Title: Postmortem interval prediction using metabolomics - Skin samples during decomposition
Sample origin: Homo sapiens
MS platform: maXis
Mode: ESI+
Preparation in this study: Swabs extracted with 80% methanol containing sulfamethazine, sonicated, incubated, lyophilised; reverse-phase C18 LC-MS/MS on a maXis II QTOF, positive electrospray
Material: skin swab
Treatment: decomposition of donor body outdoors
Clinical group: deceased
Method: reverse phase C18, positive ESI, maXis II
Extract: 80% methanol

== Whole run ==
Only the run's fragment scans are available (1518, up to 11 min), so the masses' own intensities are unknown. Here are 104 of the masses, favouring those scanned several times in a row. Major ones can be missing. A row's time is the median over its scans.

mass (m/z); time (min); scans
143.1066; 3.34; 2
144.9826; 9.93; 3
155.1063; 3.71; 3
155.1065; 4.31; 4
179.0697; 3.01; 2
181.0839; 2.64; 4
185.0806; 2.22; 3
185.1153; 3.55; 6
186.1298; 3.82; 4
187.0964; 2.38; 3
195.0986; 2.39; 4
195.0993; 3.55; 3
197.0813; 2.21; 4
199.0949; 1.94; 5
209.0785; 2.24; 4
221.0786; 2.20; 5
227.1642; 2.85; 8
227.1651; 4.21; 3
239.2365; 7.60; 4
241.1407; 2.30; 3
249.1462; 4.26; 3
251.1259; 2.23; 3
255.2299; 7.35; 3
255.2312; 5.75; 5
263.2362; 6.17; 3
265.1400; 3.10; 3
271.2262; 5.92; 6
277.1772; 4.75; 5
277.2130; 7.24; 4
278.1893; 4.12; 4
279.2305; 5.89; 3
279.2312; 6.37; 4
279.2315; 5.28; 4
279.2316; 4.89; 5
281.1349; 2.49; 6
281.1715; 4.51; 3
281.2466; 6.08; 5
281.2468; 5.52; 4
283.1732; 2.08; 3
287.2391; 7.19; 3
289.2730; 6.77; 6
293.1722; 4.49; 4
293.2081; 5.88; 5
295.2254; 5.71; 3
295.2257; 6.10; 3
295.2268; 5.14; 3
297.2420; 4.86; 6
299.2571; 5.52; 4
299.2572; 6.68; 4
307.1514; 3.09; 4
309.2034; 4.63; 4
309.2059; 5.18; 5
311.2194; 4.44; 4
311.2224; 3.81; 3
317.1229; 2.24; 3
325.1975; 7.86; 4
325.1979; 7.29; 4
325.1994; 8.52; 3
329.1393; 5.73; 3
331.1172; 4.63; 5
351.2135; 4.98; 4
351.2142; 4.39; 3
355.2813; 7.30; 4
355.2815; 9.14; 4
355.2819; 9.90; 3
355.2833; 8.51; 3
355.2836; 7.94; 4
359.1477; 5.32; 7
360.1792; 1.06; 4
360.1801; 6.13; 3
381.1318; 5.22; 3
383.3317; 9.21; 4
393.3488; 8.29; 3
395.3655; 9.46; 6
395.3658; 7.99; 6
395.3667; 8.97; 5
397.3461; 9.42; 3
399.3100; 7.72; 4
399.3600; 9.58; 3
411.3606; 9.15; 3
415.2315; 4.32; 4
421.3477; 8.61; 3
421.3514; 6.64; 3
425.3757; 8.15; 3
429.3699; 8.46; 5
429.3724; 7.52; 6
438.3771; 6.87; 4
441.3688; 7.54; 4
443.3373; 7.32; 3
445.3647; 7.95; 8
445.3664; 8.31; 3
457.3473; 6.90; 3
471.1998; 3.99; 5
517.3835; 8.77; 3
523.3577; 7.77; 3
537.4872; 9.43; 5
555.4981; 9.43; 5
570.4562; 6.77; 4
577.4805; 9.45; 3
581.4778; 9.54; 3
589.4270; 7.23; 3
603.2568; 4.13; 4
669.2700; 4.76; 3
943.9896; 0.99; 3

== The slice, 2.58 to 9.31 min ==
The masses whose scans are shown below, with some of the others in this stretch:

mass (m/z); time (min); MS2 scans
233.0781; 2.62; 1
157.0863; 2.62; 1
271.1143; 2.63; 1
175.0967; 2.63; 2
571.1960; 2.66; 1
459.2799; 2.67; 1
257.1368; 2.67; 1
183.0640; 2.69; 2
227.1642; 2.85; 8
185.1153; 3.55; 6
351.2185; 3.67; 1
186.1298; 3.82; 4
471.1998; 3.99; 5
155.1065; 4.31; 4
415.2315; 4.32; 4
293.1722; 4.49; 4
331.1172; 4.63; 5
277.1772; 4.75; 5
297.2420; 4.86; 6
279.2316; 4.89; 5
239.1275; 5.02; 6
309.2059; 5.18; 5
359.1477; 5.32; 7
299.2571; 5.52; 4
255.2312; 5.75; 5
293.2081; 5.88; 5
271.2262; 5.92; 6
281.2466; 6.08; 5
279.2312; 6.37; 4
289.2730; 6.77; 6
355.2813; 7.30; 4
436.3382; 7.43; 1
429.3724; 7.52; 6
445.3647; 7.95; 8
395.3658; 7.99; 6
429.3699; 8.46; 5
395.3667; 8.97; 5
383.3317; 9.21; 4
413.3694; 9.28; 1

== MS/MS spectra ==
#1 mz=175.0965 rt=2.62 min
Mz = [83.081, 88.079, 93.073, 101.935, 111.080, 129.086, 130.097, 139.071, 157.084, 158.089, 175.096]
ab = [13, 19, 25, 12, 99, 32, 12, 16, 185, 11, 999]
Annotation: The ion is C8H15O4+. A better scan would help confirm this.

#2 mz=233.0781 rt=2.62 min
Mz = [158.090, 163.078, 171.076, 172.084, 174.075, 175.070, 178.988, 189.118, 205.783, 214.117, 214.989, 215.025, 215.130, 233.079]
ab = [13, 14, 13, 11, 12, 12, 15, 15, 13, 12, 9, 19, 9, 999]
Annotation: Tentative composition C11H14NaO4+. A better scan would help confirm this.

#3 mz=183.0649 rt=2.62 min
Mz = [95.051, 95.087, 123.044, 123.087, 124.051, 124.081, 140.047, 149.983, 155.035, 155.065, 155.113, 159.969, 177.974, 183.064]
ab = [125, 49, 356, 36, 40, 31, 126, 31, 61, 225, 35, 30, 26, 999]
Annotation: Tentatively Syringaldehyde, COc1cc(C=O)cc(OC)c1O or a related isomer (C9H10O4, [M+H]+). A better scan would help confirm this.
Candidates for C9H10O4 [M+H]+, with the chance of each:
- 0.35 Syringaldehyde, COc1cc(C=O)cc(OC)c1O
- 0.03 COC(=O)C12C=CC(CC1)OC2=O
- 0.03 COC1=C(OC)C2OC2(C=O)C=C1
- 0.59 something else
Annotated peaks:
- 95.051 = C6H7O+ (loss of C3H4O3)
- 95.087 = C7H11+ (loss of C2O4)
- 123.044 = C7H7O2+ (loss of C2H4O2)
- 155.035 = C7H7O4+ (loss of C2H4)
- 183.064 = C9H11O4+ precursor

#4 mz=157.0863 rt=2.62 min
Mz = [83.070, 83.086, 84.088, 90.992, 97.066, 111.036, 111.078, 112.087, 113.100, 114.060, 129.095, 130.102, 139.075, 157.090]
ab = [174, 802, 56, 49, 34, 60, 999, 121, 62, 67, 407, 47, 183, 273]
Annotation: The ion is C8H13O3+. A better scan would help confirm this.

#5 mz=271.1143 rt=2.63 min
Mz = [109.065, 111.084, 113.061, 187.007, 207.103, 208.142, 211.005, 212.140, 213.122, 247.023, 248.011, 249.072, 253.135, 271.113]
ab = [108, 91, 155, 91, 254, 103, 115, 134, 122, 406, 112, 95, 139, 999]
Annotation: The ion is C11H20NaO6+. Another ion of the same compound would help confirm this.

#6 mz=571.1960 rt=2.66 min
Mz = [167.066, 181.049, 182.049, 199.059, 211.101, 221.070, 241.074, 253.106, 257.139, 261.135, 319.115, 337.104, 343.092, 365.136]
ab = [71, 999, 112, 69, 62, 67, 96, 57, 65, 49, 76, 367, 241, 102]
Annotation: C26H35O14+; most likely C26H34O14 as [M+H]+. No structure assigned. A better scan would help confirm this.
Annotated peaks:
- 181.049 = C9H9O4+
- 199.059 = C9H11O5+
- 253.106 = C13H17O5+
- 257.139 = C13H21O5+
- 261.135 = C12H21O6+
- 319.115 = C17H19O6+

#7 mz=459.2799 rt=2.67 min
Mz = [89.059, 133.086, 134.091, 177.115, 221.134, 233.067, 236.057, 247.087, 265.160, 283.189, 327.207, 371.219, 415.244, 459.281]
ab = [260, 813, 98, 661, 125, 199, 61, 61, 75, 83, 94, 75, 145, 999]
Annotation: [M+H]+ of C20H42O11, probably decaethylene glycol, OCCOCCOCCOCCOCCOCCOCCOCCOCCOCCO. Likely class: Organooxygen compounds.
Candidates for C20H42O11 [M+H]+, with the chance of each:
- 0.83 decaethylene glycol, OCCOCCOCCOCCOCCOCCOCCOCCOCCOCCO
- 0.17 something else
Annotated peaks:
- 89.059 = C4H9O2+
- 133.086 = C6H13O3+
- 221.134 = C17H17+
- 233.067 = C9H13O7+
- 459.281 = C20H43O11+ precursor

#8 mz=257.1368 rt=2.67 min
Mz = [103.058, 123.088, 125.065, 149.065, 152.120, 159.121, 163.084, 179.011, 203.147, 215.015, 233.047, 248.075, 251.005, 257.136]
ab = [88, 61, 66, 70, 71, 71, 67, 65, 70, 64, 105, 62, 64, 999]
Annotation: Tentative composition C13H21O5+. Another ion of the same compound would help confirm this.

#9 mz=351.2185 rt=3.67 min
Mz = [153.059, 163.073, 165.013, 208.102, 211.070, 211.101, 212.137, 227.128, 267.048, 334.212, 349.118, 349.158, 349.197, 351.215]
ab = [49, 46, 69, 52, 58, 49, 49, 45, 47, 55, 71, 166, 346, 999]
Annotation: Tentative composition C20H31O5+. A better scan would help confirm this.

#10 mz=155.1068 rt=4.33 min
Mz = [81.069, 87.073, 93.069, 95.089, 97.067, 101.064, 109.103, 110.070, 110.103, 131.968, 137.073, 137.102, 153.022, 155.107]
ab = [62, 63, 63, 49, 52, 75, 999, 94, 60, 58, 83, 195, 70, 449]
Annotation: The ion is C9H15O2+. A better scan would help confirm this.

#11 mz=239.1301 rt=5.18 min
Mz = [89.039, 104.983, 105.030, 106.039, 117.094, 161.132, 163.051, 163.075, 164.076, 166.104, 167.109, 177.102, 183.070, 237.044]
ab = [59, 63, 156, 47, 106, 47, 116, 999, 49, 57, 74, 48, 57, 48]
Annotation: C13H19O4+; most likely C13H18O4 as [M+H]+. No structure assigned. Likely class: Benzene and substituted derivatives. A better scan would help confirm this.
Candidates for C13H18O4 [M+H]+, with the chance of each:
- 0.29 1-(2-hydroxypropoxy)propan-2-yl benzoate, CC(O)COCC(C)OC(=O)c1ccccc1
- 0.10 3-(3-hydroxypropoxy)propyl benzoate, O=C(OCCCOCCCO)c1ccccc1
- 0.05 2-(2-hydroxypropoxy)propyl benzoate, CC(O)COC(C)COC(=O)c1ccccc1
- 0.05 1-(1-hydroxypropan-2-yloxy)propan-2-yl benzoate, CC(CO)OCC(C)OC(=O)c1ccccc1
- 0.03 2-(1-hydroxypropan-2-yloxy)propyl benzoate, CC(CO)OC(C)COC(=O)c1ccccc1
- 0.48 something else
Annotated peaks:
- 89.039 = C7H5+
- 161.132 = C12H17+ (loss of CH2O4)
- 163.075 = C10H11O2+ (loss of C3H8O2)

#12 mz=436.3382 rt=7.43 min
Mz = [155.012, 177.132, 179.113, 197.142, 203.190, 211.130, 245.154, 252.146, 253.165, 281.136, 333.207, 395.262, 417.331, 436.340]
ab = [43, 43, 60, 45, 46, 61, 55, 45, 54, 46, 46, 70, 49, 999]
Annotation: The ion is C24H47NNaO4+. Another ion of the same compound would help confirm this.

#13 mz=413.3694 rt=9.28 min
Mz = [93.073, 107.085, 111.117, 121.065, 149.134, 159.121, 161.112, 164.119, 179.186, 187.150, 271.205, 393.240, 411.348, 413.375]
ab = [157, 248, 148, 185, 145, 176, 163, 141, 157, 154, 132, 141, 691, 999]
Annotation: Fragments with one fitting formula: 149.134 C11H17+, 111.117 C8H15+.

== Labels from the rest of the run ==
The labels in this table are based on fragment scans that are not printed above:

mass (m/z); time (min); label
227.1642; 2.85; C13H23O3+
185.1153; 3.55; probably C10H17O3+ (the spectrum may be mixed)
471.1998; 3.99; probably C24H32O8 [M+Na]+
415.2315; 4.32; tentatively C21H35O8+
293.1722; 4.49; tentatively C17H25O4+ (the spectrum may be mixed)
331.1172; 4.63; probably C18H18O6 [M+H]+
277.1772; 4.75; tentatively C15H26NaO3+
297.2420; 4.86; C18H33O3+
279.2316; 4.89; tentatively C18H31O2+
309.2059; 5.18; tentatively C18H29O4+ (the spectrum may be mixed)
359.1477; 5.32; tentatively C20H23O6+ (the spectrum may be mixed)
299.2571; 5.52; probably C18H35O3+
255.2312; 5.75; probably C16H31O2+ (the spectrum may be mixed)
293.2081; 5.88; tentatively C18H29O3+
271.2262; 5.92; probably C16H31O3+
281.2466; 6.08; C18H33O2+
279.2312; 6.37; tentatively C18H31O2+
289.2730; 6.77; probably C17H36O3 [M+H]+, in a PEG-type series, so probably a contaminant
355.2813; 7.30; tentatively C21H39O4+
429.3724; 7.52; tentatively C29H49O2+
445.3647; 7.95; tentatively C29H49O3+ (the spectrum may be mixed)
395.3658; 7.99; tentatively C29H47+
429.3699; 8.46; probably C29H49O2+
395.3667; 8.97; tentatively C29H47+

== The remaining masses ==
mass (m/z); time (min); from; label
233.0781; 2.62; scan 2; tentatively C11H14NaO4+
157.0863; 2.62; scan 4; probably C8H13O3+
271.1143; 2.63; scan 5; probably C11H20NaO6+
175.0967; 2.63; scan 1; probably C8H15O4+
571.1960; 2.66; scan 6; probably C26H34O14 [M+H]+
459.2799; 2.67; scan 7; likely decaethylene glycol, C20H42O11 [M+H]+, usually a lab contaminant
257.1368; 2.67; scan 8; tentatively C13H21O5+
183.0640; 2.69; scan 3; tentatively Syringaldehyde or an isomer, C9H10O4 [M+H]+
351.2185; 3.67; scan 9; tentatively C20H31O5+
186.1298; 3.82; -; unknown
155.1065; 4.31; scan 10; probably C9H15O2+
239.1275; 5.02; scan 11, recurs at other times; probably C13H18O4 [M+H]+ (perhaps background, or a peak's tail)
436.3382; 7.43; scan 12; probably C24H47NNaO4+
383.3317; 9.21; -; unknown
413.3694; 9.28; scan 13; unknown